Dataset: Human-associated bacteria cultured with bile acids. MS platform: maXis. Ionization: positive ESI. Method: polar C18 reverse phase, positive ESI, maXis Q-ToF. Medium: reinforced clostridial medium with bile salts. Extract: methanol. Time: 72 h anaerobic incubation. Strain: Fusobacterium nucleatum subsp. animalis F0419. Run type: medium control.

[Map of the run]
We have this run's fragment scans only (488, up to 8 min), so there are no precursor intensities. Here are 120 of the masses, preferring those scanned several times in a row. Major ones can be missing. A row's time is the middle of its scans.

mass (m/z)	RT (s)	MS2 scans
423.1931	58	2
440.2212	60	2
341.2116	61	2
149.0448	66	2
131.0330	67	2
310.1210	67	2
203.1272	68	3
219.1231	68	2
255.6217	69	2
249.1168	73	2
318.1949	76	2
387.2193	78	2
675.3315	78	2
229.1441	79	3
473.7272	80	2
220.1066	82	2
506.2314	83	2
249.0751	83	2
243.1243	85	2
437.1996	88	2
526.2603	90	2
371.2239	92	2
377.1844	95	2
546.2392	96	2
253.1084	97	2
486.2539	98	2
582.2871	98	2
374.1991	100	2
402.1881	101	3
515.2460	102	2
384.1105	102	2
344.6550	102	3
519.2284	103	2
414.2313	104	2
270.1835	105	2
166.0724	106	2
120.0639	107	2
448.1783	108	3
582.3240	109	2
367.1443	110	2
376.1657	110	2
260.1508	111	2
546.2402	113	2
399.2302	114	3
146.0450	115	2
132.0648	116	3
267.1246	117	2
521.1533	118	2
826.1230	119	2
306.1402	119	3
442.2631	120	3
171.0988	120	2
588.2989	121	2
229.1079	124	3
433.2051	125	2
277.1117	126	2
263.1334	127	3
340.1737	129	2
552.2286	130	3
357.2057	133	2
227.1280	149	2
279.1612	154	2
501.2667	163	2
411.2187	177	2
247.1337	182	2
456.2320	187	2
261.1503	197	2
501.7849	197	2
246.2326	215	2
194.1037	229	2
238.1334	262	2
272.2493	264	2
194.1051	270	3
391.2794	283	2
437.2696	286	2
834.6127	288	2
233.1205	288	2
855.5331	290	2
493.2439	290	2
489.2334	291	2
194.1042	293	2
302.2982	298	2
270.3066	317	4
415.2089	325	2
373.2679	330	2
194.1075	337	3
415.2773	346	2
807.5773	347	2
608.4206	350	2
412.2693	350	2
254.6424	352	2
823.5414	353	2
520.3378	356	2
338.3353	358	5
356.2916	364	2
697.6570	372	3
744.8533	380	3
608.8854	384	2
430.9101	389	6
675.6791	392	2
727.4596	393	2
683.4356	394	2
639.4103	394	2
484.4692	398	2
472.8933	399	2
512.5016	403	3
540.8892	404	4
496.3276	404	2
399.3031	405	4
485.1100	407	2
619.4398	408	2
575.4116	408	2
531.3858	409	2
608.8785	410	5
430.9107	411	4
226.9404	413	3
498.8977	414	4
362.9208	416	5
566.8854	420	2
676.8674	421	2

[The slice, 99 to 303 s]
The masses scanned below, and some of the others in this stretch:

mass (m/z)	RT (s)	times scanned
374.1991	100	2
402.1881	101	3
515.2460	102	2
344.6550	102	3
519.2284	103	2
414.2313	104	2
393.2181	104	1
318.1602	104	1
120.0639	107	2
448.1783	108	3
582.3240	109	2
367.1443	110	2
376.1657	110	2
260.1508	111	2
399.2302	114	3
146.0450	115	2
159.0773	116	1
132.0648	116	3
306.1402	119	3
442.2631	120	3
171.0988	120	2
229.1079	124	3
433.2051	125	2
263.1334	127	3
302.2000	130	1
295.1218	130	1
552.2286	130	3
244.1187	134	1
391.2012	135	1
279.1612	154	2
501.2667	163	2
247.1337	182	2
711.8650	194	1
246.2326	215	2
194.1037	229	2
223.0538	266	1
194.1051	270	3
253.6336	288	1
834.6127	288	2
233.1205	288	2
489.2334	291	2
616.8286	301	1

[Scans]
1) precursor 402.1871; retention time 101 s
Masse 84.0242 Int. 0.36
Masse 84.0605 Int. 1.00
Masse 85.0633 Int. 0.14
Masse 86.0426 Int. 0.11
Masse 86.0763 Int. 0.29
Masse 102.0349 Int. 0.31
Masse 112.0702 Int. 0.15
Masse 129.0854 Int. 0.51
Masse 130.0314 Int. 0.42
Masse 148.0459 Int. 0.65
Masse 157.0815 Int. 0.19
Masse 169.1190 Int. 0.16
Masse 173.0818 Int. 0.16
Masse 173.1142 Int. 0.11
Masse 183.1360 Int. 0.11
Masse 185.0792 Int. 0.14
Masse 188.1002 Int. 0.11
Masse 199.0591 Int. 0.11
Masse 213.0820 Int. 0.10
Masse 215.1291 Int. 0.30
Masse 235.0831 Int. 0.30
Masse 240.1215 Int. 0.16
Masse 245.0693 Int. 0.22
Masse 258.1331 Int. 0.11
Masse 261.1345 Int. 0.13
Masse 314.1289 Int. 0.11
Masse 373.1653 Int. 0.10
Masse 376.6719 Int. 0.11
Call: Best ion formula, uncertain: C17H28N3O8+. This ion alone may not settle the call. Much of the strong signal is not assigned to this ion.

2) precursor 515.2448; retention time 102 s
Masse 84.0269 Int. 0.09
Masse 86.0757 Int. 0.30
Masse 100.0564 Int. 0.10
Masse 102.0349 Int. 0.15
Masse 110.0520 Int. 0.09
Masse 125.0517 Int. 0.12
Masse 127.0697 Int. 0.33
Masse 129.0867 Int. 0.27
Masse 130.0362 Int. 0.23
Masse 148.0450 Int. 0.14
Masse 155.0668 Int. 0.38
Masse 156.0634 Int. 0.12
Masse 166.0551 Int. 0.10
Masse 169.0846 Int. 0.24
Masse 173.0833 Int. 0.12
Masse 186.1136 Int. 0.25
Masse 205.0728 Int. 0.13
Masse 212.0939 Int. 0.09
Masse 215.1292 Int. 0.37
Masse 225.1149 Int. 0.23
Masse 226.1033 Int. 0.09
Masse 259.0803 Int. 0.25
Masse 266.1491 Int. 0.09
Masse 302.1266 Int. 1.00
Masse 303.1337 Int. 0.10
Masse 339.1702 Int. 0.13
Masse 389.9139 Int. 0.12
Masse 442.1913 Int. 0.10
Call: Likely formula C21H34N6O9 ([M+H]+, ion C21H35N6O9+). A better scan would help confirm this. (p = 0.82).
Possible structures for C21H34N6O9 [M+H]+ (probability): CC(C)C(NC(=O)C(N)CC(N)=O)C(=O)N1CCCC1C(=O)NCC(=O)NC(CCC(=O)O)C(=O)O (in silico) (11%); not listed (89%)

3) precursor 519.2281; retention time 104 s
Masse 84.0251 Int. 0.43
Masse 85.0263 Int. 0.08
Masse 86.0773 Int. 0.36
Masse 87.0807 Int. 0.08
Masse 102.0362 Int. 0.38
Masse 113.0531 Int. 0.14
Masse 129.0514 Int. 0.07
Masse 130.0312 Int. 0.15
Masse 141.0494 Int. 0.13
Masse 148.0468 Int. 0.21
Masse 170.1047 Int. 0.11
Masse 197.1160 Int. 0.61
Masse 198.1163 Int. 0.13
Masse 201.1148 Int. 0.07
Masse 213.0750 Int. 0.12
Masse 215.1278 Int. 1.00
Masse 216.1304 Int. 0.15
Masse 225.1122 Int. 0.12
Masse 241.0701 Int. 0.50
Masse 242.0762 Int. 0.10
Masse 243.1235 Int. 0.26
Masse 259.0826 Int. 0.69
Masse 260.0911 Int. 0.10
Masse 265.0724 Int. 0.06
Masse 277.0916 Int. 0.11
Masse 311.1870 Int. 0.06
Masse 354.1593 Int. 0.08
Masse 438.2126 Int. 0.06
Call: Likely formula C21H34N4O11 ([M+H]+, ion C21H35N4O11+). (p = 0.81). Class: Polypeptides. A better scan would help confirm this.
Possible structures for C21H34N4O11 [M+H]+ (probability): CC(C)CC(NC(=O)C(N)CCC(=O)O)C(=O)NC(CCC(=O)O)C(=O)NC(CCC(=O)O)C(=O)O (in silico) (7%); CCC(C)C(NC(=O)C(N)CCC(=O)O)C(=O)NC(CCC(=O)O)C(=O)NC(CCC(=O)O)C(=O)O (in silico) (3%); not listed (90%)

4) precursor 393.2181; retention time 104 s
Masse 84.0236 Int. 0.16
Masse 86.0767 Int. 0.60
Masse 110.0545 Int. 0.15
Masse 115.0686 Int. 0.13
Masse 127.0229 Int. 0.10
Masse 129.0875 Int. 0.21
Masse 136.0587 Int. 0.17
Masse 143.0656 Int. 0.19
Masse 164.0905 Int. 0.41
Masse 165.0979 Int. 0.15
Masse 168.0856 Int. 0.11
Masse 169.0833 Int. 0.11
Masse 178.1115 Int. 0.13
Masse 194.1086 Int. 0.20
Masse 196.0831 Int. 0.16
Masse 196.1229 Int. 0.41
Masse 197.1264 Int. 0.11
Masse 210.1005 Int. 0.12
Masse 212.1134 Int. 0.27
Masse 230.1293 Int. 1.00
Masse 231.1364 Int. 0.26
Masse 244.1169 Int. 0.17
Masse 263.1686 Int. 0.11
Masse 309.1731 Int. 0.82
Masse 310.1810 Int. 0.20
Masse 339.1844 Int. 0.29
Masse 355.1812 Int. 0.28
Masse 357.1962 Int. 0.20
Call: Neutral losses: 2 H2O to 357.1962. No confident formula. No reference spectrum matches.

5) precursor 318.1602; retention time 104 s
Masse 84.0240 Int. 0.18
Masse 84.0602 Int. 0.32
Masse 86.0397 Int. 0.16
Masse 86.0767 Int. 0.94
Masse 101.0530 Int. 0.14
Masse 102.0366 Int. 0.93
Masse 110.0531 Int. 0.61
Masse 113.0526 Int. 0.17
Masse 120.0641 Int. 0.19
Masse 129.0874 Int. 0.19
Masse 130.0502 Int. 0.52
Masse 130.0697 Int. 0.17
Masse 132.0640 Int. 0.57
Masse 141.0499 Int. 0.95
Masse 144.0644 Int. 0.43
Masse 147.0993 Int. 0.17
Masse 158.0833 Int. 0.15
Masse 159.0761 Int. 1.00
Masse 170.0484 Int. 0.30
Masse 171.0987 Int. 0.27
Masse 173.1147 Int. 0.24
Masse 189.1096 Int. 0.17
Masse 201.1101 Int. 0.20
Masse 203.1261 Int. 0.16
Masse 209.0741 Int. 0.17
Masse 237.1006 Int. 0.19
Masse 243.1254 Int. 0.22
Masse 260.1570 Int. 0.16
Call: Small ions: 159.0761 C6H11N2O3+, 130.0502 C5H8NO3+. No confident formula. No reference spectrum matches.

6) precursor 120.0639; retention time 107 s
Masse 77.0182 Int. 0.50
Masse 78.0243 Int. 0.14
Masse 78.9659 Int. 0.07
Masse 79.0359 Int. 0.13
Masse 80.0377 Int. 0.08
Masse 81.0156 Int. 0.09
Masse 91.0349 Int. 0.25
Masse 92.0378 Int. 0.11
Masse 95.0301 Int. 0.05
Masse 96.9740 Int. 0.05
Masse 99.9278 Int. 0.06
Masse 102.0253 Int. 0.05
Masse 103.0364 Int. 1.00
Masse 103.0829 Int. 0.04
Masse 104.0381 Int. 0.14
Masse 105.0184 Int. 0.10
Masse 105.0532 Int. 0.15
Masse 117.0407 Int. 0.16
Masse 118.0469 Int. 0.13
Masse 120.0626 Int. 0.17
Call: Neutral losses: NH3 to 103.0364. No confident formula. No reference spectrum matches.

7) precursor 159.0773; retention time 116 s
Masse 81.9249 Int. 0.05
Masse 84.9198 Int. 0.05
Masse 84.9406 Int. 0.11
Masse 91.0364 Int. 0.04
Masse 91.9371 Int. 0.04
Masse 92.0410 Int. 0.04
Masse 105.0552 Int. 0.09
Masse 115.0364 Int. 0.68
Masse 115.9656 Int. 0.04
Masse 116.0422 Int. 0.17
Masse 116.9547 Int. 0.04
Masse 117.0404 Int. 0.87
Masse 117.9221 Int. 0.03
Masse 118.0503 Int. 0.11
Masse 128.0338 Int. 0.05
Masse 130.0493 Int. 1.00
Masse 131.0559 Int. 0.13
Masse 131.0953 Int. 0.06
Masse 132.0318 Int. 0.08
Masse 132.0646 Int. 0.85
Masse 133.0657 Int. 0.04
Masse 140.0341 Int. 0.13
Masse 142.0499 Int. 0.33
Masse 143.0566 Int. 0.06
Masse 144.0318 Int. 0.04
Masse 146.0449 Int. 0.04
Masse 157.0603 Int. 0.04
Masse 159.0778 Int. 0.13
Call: Neutral losses: NH3 to 142.0499. Small ions: 142.0499 C6H8NO3+, 132.0646 C5H10NO3+, 130.0493 C5H8NO3+, 118.0503 C4H8NO3+, 105.0552 C4H9O3+. No confident formula. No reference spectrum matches.

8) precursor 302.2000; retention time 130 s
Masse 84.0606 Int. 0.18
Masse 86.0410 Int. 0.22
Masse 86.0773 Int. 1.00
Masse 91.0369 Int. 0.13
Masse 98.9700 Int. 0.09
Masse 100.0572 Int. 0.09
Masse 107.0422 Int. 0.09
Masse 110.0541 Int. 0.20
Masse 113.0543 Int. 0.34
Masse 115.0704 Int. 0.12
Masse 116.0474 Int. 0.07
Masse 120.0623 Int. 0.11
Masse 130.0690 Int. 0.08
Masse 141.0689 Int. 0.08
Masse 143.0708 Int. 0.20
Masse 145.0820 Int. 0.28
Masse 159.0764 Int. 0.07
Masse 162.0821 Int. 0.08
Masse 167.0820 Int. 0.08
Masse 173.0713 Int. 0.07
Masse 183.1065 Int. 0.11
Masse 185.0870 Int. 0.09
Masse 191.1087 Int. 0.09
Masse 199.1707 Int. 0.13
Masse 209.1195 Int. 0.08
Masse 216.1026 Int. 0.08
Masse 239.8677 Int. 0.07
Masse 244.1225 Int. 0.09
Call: No confident formula. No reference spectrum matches.

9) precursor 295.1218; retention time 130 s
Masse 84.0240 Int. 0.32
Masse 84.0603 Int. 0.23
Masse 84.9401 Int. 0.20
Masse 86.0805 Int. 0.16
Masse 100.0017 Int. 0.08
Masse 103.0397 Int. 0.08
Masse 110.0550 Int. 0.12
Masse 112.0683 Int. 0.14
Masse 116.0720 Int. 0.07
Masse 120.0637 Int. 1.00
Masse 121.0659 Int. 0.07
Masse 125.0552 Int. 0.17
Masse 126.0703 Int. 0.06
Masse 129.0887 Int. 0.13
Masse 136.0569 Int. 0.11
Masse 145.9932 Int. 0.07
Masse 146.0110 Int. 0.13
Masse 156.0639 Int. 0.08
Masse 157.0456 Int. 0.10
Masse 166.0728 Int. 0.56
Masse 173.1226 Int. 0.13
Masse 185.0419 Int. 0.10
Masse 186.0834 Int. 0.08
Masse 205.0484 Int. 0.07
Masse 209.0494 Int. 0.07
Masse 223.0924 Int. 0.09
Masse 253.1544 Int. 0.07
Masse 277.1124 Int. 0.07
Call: Small ions: 103.0397 C4H7O3+. No confident formula. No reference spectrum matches.

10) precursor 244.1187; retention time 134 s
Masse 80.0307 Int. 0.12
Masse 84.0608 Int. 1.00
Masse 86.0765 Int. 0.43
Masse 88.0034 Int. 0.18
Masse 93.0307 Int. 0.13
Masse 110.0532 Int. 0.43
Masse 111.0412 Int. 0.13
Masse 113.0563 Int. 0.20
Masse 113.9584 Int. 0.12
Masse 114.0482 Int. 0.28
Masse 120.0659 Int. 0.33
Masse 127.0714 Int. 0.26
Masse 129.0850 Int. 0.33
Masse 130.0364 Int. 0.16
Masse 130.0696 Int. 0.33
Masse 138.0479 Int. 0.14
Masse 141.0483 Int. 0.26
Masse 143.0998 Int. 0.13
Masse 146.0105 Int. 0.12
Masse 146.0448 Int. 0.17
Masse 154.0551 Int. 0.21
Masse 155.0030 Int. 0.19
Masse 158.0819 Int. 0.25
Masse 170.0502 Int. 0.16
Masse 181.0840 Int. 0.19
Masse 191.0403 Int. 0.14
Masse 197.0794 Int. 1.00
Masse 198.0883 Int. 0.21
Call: Small ions: 158.0819 C7H12NO3+, 120.0659 C4H10NO3+. No confident formula. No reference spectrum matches.

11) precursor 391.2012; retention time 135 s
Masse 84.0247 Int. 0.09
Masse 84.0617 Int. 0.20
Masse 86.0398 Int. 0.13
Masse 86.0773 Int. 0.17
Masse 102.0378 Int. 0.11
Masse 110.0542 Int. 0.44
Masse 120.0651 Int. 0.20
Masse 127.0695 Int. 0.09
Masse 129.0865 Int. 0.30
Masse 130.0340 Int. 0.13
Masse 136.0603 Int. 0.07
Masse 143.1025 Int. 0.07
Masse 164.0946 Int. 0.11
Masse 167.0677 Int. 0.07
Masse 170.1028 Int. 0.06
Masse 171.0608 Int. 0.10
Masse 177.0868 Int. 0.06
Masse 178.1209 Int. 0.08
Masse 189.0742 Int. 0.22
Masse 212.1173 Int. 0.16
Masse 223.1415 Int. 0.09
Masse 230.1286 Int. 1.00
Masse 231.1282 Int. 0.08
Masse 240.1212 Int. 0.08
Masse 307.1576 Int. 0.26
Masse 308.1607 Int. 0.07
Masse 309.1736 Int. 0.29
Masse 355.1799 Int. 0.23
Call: Neutral losses: 2 H2O to 355.1799. Small ions: 170.1028 C6H12N5O+, 120.0651 C4H10NO3+. No confident formula. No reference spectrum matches.

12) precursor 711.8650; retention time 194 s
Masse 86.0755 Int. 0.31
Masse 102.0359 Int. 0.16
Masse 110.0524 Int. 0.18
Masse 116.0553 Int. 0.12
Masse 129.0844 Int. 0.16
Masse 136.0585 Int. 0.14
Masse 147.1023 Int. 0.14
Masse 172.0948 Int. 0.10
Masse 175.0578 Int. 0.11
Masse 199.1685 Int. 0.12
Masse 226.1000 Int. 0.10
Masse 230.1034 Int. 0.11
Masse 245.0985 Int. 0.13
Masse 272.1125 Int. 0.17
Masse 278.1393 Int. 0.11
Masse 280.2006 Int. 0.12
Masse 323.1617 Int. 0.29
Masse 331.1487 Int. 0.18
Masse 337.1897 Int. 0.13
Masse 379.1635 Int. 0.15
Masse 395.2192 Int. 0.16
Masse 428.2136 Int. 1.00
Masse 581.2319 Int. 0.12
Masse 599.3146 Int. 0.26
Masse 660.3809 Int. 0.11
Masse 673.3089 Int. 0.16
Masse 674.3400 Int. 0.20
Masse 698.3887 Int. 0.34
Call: Small ions: 147.1023 C7H15O3+. No confident formula. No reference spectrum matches.

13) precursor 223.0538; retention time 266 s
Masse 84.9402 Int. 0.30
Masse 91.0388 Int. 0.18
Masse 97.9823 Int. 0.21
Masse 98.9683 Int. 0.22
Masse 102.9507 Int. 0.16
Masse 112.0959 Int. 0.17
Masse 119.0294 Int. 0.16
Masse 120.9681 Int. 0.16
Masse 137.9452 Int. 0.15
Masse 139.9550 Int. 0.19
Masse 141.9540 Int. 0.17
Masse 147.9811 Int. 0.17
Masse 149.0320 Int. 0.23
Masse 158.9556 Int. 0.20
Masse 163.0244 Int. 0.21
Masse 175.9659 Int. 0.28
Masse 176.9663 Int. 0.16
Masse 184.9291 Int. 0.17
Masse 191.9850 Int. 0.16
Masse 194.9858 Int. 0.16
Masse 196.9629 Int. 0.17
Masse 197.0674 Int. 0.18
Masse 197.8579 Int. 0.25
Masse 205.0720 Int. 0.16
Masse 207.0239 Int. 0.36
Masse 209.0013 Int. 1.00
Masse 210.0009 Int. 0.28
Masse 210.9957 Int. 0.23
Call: No confident formula. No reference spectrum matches.

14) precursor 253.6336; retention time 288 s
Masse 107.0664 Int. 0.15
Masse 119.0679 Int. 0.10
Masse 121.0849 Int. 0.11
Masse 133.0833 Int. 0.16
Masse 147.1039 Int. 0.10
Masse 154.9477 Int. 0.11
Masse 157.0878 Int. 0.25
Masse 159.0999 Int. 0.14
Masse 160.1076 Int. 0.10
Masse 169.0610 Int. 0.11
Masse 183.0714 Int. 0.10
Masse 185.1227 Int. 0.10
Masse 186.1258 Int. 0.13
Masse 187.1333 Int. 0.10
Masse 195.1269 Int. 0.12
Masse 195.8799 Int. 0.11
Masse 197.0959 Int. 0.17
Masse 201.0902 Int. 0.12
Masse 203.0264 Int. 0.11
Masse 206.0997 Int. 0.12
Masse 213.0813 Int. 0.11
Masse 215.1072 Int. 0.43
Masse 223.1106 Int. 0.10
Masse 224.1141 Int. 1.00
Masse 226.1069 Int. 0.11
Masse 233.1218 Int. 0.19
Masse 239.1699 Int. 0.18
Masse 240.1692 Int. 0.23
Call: No confident formula. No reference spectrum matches.

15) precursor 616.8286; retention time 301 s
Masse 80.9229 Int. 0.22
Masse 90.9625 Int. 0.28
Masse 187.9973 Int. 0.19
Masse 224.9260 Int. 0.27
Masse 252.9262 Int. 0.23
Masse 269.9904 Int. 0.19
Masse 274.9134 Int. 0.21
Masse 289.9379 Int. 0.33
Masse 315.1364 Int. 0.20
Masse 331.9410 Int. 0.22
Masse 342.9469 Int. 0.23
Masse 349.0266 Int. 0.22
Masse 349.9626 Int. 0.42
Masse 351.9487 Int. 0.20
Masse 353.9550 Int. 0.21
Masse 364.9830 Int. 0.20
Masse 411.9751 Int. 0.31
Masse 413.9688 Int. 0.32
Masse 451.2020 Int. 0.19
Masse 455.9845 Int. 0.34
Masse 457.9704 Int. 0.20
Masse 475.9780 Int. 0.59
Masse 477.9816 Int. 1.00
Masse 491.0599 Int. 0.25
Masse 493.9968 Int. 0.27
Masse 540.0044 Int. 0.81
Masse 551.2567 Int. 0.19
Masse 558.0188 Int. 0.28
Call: Likely inorganic or metal-containing ion. (p = 0.65)

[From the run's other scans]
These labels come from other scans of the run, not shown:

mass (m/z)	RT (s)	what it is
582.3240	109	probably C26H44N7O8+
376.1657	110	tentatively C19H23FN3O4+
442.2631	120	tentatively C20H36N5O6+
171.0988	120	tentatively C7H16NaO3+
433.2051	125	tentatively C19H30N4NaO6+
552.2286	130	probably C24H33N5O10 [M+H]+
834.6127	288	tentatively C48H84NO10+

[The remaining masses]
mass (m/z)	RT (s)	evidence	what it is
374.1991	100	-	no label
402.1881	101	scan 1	tentatively C17H28N3O8+ (the spectrum may be mixed)
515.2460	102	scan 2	probably C21H34N6O9 [M+H]+
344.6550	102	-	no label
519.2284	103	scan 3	probably C21H34N4O11 [M+H]+
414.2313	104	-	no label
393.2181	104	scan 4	no label
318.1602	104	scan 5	no label
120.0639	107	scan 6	no label
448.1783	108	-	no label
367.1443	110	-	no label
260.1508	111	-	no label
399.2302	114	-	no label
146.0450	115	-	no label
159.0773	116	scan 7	no label
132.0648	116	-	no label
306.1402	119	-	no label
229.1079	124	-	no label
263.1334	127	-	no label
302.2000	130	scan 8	no label
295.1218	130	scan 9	no label
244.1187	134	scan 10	no label
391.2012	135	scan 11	no label
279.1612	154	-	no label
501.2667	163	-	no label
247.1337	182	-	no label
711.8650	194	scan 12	no label
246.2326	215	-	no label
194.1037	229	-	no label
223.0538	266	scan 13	no label
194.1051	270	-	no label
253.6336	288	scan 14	no label
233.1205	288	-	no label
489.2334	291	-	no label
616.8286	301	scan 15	probably an inorganic or metal-containing ion